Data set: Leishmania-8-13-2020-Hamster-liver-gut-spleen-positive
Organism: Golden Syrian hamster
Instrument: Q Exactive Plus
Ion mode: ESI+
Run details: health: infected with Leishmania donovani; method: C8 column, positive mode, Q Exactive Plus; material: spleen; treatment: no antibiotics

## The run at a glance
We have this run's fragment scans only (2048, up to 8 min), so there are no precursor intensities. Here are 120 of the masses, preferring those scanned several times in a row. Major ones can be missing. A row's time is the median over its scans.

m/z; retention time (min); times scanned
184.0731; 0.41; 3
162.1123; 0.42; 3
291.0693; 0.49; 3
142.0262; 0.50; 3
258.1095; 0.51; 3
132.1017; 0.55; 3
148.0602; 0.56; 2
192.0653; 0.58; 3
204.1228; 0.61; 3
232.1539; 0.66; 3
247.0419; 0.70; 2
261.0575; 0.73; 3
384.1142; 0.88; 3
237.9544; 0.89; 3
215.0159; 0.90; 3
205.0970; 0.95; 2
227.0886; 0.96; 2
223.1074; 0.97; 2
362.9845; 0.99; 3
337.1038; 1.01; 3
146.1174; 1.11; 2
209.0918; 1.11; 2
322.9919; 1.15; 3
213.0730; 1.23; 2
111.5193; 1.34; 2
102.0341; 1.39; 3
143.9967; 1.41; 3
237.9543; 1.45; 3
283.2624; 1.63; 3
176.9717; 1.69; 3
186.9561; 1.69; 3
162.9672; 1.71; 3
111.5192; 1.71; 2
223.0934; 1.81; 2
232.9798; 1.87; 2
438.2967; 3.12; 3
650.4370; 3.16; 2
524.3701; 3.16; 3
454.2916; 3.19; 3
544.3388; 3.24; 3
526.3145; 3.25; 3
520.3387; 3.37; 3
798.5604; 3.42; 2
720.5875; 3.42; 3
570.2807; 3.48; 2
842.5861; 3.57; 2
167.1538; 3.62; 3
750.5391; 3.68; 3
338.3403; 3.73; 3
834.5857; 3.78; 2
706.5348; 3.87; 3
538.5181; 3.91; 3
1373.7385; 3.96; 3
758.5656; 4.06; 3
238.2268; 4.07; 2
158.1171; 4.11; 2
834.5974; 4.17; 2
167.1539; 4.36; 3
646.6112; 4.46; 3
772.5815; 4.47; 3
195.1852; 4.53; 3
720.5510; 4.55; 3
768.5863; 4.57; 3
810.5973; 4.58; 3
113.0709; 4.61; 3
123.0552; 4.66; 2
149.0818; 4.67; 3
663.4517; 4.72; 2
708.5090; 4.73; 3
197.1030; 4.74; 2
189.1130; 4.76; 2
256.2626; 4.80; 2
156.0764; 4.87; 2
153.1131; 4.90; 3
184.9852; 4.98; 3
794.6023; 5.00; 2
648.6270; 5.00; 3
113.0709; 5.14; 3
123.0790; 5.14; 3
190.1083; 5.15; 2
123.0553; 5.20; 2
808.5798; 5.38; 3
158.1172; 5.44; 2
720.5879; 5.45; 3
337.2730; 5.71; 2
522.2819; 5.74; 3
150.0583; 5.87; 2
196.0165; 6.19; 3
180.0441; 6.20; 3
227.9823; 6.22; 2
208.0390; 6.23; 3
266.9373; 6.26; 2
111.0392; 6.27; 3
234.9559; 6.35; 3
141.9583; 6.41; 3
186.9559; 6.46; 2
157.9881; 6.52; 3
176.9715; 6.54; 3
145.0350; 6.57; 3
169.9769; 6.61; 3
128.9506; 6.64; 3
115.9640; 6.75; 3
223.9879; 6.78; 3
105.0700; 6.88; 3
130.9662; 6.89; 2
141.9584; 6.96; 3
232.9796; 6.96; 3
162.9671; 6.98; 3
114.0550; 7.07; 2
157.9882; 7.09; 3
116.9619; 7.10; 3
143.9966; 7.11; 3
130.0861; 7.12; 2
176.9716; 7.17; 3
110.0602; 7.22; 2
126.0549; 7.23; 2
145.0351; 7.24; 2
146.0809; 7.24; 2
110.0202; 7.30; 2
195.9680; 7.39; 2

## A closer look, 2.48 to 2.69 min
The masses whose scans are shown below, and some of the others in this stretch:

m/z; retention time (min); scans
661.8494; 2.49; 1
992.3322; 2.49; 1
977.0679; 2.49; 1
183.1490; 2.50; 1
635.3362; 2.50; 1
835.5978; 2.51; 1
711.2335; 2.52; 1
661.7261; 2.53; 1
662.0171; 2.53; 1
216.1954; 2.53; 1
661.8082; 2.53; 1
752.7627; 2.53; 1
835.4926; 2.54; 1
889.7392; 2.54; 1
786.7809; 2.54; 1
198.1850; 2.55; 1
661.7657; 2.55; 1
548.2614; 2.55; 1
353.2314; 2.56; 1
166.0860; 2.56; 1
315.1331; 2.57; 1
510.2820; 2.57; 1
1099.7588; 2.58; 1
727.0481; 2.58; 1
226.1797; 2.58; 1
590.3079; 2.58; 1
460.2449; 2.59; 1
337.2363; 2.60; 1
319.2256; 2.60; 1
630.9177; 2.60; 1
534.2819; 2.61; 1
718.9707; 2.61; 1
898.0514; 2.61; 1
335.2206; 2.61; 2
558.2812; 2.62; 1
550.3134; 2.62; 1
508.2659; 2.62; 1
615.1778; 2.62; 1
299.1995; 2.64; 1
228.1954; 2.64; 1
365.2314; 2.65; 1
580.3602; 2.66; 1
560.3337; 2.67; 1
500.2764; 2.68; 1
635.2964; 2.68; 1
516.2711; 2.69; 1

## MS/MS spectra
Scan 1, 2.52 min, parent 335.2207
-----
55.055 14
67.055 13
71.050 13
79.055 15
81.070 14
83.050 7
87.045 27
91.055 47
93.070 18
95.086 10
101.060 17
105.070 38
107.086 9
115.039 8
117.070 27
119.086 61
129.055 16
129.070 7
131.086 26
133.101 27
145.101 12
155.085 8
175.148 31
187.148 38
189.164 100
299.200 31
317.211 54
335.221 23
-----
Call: Ion formula C20H31O4+; adduct and structure open.
Peaks: 335.221 C20H31O4+ precursor | 317.211 C20H29O3+ | 299.200 C20H27O2+ | 189.164 C14H21+ | 187.148 C14H19+ | 175.148 C13H19+ | 155.085 C12H11+ | 145.101 C11H13+ | 133.101 C10H13+ | 131.086 C10H11+ | 129.070 C10H9+ | 129.055 C6H9O3+ | 119.086 C9H11+ | 117.070 C9H9+ | 115.039 C5H7O3+ | 107.086 C8H11+ | 105.070 C8H9+ | 101.060 C5H9O2+ | 95.086 C7H11+ | 93.070 C7H9+ | 91.055 C7H7+ | 87.045 C4H7O2+ | 83.050 C5H7O+ | 81.070 C6H9+ | 79.055 C6H7+ | 71.050 C4H7O+ | 67.055 C5H7+ | 55.055 C4H7+

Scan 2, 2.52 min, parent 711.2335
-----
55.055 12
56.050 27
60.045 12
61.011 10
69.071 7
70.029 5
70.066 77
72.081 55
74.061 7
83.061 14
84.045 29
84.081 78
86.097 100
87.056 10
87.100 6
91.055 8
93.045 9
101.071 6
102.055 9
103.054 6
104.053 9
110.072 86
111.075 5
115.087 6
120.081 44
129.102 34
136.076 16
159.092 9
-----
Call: Small ions: 159.092 C10H11N2+, 136.076 C8H10NO+, 120.081 C8H10N+, 115.087 C5H11N2O+, 110.072 C5H8N3+, 103.054 C8H7+, 102.055 C4H8NO2+, 101.071 C4H9N2O+, 93.045 C5H5N2+, 91.055 C7H7+, 87.056 C3H7N2O+, 86.097 C5H12N+, 84.081 C5H10N+, 84.045 C4H6NO+, 83.061 C4H7N2+, 74.061 C3H8NO+, 72.081 C4H10N+, 70.066 C4H8N+, 70.029 C3H4NO+, 69.071 C5H9+, 60.045 C2H6NO+, 56.050 C3H6N+, 55.055 C4H7+. Formula candidates: C30H39N4O16+ 0.09.

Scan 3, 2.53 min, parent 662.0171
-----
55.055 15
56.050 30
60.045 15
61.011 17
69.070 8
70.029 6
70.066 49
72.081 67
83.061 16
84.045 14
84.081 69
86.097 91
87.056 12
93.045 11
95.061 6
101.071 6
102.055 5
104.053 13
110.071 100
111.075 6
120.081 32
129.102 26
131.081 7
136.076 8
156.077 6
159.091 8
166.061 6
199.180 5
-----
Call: Small ions: 159.091 C10H11N2+, 156.077 C6H10N3O2+, 131.081 C5H11N2O2+, 120.081 C8H10N+, 110.071 C5H8N3+, 102.055 C4H8NO2+, 101.071 C4H9N2O+, 95.061 C5H7N2+, 93.045 C5H5N2+, 87.056 C3H7N2O+, 86.097 C5H12N+, 84.081 C5H10N+, 84.045 C4H6NO+, 83.061 C4H7N2+, 72.081 C4H10N+, 70.066 C4H8N+, 70.029 C3H4NO+, 69.070 C5H9+, 60.045 C2H6NO+, 56.050 C3H6N+, 55.055 C4H7+.

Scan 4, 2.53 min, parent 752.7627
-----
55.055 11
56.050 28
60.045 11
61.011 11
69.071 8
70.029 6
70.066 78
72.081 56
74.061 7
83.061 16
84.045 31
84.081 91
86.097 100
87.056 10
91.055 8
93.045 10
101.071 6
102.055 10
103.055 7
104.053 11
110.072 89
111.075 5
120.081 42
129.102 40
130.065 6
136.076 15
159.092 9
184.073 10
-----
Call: Small ions: 159.092 C10H11N2+, 130.065 C9H8N+, 120.081 C8H10N+, 110.072 C5H8N3+, 103.055 C8H7+, 102.055 C4H8NO2+, 101.071 C4H9N2O+, 93.045 C5H5N2+, 91.055 C7H7+, 87.056 C3H7N2O+, 86.097 C5H12N+, 84.081 C5H10N+, 84.045 C4H6NO+, 83.061 C4H7N2+, 74.061 C3H8NO+, 72.081 C4H10N+, 70.066 C4H8N+, 70.029 C3H4NO+, 69.071 C5H9+, 60.045 C2H6NO+, 56.050 C3H6N+, 55.055 C4H7+.

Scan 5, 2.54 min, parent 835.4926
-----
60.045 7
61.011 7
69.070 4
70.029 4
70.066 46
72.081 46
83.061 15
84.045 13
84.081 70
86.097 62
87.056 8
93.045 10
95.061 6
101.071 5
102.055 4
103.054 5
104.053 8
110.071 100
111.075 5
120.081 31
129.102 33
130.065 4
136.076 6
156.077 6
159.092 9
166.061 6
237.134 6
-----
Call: Small ions: 159.092 C10H11N2+, 156.077 C6H10N3O2+, 120.081 C8H10N+, 110.071 C5H8N3+, 95.061 C5H7N2+, 93.045 C5H5N2+, 87.056 C3H7N2O+, 86.097 C5H12N+, 84.081 C5H10N+, 84.045 C4H6NO+, 83.061 C4H7N2+, 72.081 C4H10N+, 70.066 C4H8N+, 60.045 C2H6NO+.

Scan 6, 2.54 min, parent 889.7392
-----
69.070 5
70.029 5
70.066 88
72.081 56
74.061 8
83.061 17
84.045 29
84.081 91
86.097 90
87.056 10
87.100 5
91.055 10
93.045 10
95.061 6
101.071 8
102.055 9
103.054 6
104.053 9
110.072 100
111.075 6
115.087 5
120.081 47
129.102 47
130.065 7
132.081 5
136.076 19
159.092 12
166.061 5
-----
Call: Small ions: 159.092 C10H11N2+, 132.081 C9H10N+, 130.065 C9H8N+, 120.081 C8H10N+, 115.087 C5H11N2O+, 110.072 C5H8N3+, 103.054 C8H7+, 102.055 C4H8NO2+, 101.071 C4H9N2O+, 95.061 C5H7N2+, 93.045 C5H5N2+, 91.055 C7H7+, 87.056 C3H7N2O+, 86.097 C5H12N+, 84.081 C5H10N+, 84.045 C4H6NO+, 83.061 C4H7N2+, 74.061 C3H8NO+, 72.081 C4H10N+, 70.066 C4H8N+, 70.029 C3H4NO+, 69.070 C5H9+.

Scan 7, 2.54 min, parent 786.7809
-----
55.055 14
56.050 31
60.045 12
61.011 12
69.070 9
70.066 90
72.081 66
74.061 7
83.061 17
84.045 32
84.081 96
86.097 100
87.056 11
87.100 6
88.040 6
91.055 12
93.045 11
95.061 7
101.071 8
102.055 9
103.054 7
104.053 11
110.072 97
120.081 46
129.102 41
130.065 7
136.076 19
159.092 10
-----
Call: Small ions: 159.092 C10H11N2+, 130.065 C9H8N+, 120.081 C8H10N+, 110.072 C5H8N3+, 103.054 C8H7+, 102.055 C4H8NO2+, 101.071 C4H9N2O+, 95.061 C5H7N2+, 93.045 C5H5N2+, 91.055 C7H7+, 88.040 C3H6NO2+, 87.056 C3H7N2O+, 86.097 C5H12N+, 84.081 C5H10N+, 84.045 C4H6NO+, 83.061 C4H7N2+, 74.061 C3H8NO+, 72.081 C4H10N+, 70.066 C4H8N+, 69.070 C5H9+, 60.045 C2H6NO+, 56.050 C3H6N+, 55.055 C4H7+.

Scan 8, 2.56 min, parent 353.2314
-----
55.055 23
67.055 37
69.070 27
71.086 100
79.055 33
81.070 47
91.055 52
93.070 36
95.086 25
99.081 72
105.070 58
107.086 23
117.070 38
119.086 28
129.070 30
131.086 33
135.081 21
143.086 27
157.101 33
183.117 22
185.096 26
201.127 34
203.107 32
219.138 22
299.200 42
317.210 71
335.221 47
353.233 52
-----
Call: C20H33O5+; most likely C20H32O5 as [M+H]+. No structure assigned.
Peaks: 353.233 C20H33O5+ precursor | 335.221 C20H31O4+ | 317.210 C20H29O3+ | 299.200 C20H27O2+ | 219.138 C14H19O2+ | 185.096 C13H13O+ | 183.117 C14H15+ | 157.101 C12H13+ | 143.086 C11H11+ | 135.081 C9H11O+ | 131.086 C10H11+ | 129.070 C10H9+ | 119.086 C9H11+ | 117.070 C9H9+ | 107.086 C8H11+ | 105.070 C8H9+ | 99.081 C6H11O+ | 95.086 C7H11+ | 93.070 C7H9+ | 91.055 C7H7+ | 81.070 C6H9+ | 79.055 C6H7+ | 71.086 C5H11+ | 69.070 C5H9+ | 67.055 C5H7+ | 55.055 C4H7+

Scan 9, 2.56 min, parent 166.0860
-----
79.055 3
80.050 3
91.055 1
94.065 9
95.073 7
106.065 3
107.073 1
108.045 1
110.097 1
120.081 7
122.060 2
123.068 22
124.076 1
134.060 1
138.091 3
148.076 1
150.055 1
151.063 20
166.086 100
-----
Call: Ion formula C9H12NO2+; adduct and structure open.
Peaks: 166.086 C9H12NO2+ precursor | 151.063 C8H9NO2+• | 150.055 C8H8NO2+ | 148.076 C9H10NO+ | 138.091 C8H12NO+ | 134.060 C8H8NO+ | 124.076 C7H10NO+ | 123.068 C7H9NO+• | 122.060 C7H8NO+ | 120.081 C8H10N+ | 110.097 C7H12N+ | 108.045 C6H6NO+ | 106.065 C7H8N+ | 94.065 C6H8N+ | 91.055 C7H7+ | 80.050 C5H6N+ | 79.055 C6H7+

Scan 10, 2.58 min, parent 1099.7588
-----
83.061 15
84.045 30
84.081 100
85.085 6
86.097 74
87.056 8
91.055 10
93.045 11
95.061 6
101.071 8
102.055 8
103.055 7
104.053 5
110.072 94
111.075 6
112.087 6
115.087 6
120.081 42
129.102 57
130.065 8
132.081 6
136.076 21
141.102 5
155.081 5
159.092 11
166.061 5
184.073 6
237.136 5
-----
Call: Small ions: 159.092 C10H11N2+, 132.081 C9H10N+, 130.065 C9H8N+, 120.081 C8H10N+, 115.087 C5H11N2O+, 112.087 C5H10N3+, 110.072 C5H8N3+, 103.055 C8H7+, 102.055 C4H8NO2+, 101.071 C4H9N2O+, 95.061 C5H7N2+, 93.045 C5H5N2+, 91.055 C7H7+, 87.056 C3H7N2O+, 86.097 C5H12N+, 84.081 C5H10N+, 84.045 C4H6NO+, 83.061 C4H7N2+.

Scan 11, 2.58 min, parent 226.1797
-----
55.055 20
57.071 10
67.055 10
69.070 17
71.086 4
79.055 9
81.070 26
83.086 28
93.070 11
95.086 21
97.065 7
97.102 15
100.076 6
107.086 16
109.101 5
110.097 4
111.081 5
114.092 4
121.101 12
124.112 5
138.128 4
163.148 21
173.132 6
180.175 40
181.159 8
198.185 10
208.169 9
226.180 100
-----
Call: Ion formula C13H24NO2+; adduct and structure open.
Peaks: 226.180 C13H24NO2+ precursor | 208.169 C13H22NO+ | 198.185 C12H24NO+ | 181.159 C12H21O+ | 180.175 C12H22N+ | 173.132 C13H17+ | 163.148 C12H19+ | 138.128 C9H16N+ | 124.112 C8H14N+ | 121.101 C9H13+ | 114.092 C6H12NO+ | 111.081 C7H11O+ | 110.097 C7H12N+ | 109.101 C8H13+ | 107.086 C8H11+ | 100.076 C5H10NO+ | 97.102 C7H13+ | 97.065 C6H9O+ | 95.086 C7H11+ | 93.070 C7H9+ | 83.086 C6H11+ | 81.070 C6H9+ | 79.055 C6H7+ | 71.086 C5H11+ | 69.070 C5H9+ | 67.055 C5H7+ | 57.071 C4H9+ | 55.055 C4H7+

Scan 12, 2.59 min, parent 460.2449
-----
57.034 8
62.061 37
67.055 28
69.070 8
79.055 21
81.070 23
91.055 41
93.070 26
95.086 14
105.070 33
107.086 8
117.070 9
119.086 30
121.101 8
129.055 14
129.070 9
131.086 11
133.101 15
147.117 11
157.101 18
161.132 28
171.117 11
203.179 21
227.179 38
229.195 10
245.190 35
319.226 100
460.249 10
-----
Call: Lipid: LPE 17:4 (C22H38NO7P, [M+H]+).
Peaks: 460.249 C22H39NO7P+ precursor | 319.226 C20H31O3+ | 245.190 C17H25O+ | 229.195 C17H25+ | 227.179 C17H23+ | 203.179 C15H23+ | 171.117 C13H15+ | 161.132 C12H17+ | 157.101 C12H13+ | 147.117 C11H15+ | 133.101 C10H13+ | 131.086 C10H11+ | 129.070 C10H9+ | 129.055 C6H9O3+ | 121.101 C9H13+ | 119.086 C9H11+ | 117.070 C9H9+ | 107.086 C8H11+ | 105.070 C8H9+ | 95.086 C7H11+ | 93.070 C7H9+ | 91.055 C7H7+ | 81.070 C6H9+ | 79.055 C6H7+ | 69.070 C5H9+ | 67.055 C5H7+ | 62.061 C2H8NO+ | 57.034 C3H5O+

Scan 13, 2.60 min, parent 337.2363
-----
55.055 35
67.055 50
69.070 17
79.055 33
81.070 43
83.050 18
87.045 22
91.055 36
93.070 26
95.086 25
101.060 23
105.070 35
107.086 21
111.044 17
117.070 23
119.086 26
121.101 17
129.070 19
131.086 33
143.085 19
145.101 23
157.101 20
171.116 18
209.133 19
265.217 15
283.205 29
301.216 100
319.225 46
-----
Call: Ion formula C20H33O4+; adduct and structure open.
Peaks: 301.216 C20H29O2+ | 283.205 C20H27O+ | 265.217 C17H29O2+ | 171.116 C13H15+ | 157.101 C12H13+ | 145.101 C11H13+ | 143.085 C11H11+ | 131.086 C10H11+ | 129.070 C10H9+ | 121.101 C9H13+ | 119.086 C9H11+ | 117.070 C9H9+ | 111.044 C6H7O2+ | 107.086 C8H11+ | 105.070 C8H9+ | 101.060 C5H9O2+ | 95.086 C7H11+ | 93.070 C7H9+ | 91.055 C7H7+ | 87.045 C4H7O2+ | 83.050 C5H7O+ | 81.070 C6H9+ | 79.055 C6H7+ | 69.070 C5H9+ | 67.055 C5H7+ | 55.055 C4H7+

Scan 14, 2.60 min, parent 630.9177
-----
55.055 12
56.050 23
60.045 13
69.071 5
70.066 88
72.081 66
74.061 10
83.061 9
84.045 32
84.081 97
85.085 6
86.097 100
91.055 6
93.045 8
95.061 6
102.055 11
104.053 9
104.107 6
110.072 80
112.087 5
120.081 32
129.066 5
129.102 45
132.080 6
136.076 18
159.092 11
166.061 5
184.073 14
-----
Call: Small ions: 159.092 C10H11N2+, 136.076 C8H10NO+, 129.066 C5H9N2O2+, 120.081 C8H10N+, 112.087 C5H10N3+, 110.072 C5H8N3+, 104.107 C5H14NO+, 102.055 C4H8NO2+, 95.061 C5H7N2+, 93.045 C5H5N2+, 91.055 C7H7+, 86.097 C5H12N+, 84.081 C5H10N+, 84.045 C4H6NO+, 83.061 C4H7N2+, 74.061 C3H8NO+, 72.081 C4H10N+, 70.066 C4H8N+, 69.071 C5H9+, 60.045 C2H6NO+, 56.050 C3H6N+, 55.055 C4H7+.

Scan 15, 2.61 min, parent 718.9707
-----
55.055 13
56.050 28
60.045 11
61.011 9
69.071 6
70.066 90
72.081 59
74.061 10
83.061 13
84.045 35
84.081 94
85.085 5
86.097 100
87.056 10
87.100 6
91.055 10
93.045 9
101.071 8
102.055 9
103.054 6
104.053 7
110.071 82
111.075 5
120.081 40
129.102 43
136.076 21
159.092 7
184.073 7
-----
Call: Small ions: 159.092 C10H11N2+, 120.081 C8H10N+, 110.071 C5H8N3+, 103.054 C8H7+, 102.055 C4H8NO2+, 101.071 C4H9N2O+, 93.045 C5H5N2+, 91.055 C7H7+, 87.056 C3H7N2O+, 86.097 C5H12N+, 84.081 C5H10N+, 84.045 C4H6NO+, 83.061 C4H7N2+, 74.061 C3H8NO+, 72.081 C4H10N+, 70.066 C4H8N+, 69.071 C5H9+, 60.045 C2H6NO+, 56.050 C3H6N+, 55.055 C4H7+.

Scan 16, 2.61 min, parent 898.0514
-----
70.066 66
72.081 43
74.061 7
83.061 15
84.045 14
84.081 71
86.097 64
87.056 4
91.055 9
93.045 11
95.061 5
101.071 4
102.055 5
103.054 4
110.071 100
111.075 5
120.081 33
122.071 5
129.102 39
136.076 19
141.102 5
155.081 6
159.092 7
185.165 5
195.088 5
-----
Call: Small ions: 159.092 C10H11N2+, 120.081 C8H10N+, 110.071 C5H8N3+, 93.045 C5H5N2+, 91.055 C7H7+, 86.097 C5H12N+, 84.081 C5H10N+, 84.045 C4H6NO+, 83.061 C4H7N2+, 74.061 C3H8NO+, 72.081 C4H10N+, 70.066 C4H8N+.

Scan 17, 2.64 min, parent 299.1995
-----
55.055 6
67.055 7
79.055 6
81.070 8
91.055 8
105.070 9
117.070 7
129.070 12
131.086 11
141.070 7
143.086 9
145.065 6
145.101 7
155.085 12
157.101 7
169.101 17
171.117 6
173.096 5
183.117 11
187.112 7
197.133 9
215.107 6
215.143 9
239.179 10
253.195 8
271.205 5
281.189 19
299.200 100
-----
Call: Ion formula C20H27O2+; adduct and structure open.
Peaks: 299.200 C20H27O2+ precursor | 281.189 C20H25O+ | 271.205 C19H27O+ | 253.195 C19H25+ | 239.179 C18H23+ | 215.143 C15H19O+ | 215.107 C14H15O2+ | 197.133 C15H17+ | 187.112 C13H15O+ | 183.117 C14H15+ | 173.096 C12H13O+ | 171.117 C13H15+ | 169.101 C13H13+ | 157.101 C12H13+ | 155.085 C12H11+ | 145.101 C11H13+ | 145.065 C10H9O+ | 143.086 C11H11+ | 141.070 C11H9+ | 131.086 C10H11+ | 129.070 C10H9+ | 117.070 C9H9+ | 105.070 C8H9+ | 91.055 C7H7+ | 81.070 C6H9+ | 79.055 C6H7+ | 67.055 C5H7+ | 55.055 C4H7+

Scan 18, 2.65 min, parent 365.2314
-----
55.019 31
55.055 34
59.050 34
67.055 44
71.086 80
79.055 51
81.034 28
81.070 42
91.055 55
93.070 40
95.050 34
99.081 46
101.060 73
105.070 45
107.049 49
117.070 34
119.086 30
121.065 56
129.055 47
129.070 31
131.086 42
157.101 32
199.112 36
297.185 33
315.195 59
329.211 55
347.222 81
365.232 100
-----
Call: Ion formula C21H33O5+; adduct and structure open.
Peaks: 365.232 C21H33O5+ precursor | 347.222 C21H31O4+ | 329.211 C21H29O3+ | 315.195 C20H27O3+ | 297.185 C20H25O2+ | 199.112 C14H15O+ | 157.101 C12H13+ | 131.086 C10H11+ | 129.070 C10H9+ | 129.055 C6H9O3+ | 121.065 C8H9O+ | 119.086 C9H11+ | 117.070 C9H9+ | 107.049 C7H7O+ | 105.070 C8H9+ | 101.060 C5H9O2+ | 99.081 C6H11O+ | 95.050 C6H7O+ | 93.070 C7H9+ | 91.055 C7H7+ | 81.070 C6H9+ | 81.034 C5H5O+ | 79.055 C6H7+ | 71.086 C5H11+ | 67.055 C5H7+ | 59.050 C3H7O+ | 55.055 C4H7+ | 55.019 C3H3O+

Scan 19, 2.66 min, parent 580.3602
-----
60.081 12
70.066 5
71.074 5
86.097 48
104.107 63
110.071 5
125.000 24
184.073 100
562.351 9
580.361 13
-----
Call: C28H55NO9P+; most likely C28H54NO9P as [M+H]+. No structure assigned. Class: Glycerophospholipids.
Peaks: 580.361 C28H55NO9P+ precursor | 562.351 C28H53NO8P+ | 184.073 C5H15NO4P+ | 125.000 C2H6O4P+ | 104.107 C5H14NO+ | 86.097 C5H12N+ | 70.066 C4H8N+ | 60.081 C3H10N+

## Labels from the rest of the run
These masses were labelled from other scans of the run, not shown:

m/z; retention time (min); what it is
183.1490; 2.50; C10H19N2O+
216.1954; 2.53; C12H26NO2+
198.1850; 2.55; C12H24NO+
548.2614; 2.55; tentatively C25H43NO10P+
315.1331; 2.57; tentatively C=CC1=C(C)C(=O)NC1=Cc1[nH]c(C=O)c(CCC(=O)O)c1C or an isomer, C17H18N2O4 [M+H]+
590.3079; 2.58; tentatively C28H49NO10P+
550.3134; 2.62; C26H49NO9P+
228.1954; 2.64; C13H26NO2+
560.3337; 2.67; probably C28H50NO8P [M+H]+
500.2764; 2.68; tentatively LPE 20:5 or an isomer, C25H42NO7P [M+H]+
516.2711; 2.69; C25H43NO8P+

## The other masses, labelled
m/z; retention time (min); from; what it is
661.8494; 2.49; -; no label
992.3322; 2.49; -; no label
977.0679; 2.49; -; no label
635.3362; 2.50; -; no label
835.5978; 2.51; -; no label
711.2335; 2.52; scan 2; no label
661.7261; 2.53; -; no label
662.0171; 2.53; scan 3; no label
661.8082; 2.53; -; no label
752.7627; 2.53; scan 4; no label
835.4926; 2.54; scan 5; no label
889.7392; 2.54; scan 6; no label
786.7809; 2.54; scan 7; no label
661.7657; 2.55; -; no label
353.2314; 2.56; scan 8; probably C20H32O5 [M+H]+
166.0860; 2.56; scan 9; C9H12NO2+
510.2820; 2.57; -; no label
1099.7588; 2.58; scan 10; no label
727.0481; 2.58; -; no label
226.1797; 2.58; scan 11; C13H24NO2+
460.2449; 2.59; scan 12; LPE 17:4, C22H38NO7P [M+H]+
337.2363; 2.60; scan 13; C20H33O4+
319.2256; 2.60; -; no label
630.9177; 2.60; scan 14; no label
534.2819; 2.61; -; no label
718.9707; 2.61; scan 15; no label
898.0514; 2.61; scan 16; no label
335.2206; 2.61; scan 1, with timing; probably [M+H-H2O]+ of the molecule that gives 353.2314 (C20H32O5)
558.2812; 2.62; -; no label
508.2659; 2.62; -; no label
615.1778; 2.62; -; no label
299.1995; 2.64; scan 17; C20H27O2+
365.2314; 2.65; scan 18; C21H33O5+
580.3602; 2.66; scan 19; probably C28H54NO9P [M+H]+
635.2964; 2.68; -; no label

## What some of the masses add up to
- At 2.56 min, 2 masses probably come from one molecule, C20H32O5: 353.2314 [M+H]+ and 335.2206 [M+H-H2O]+.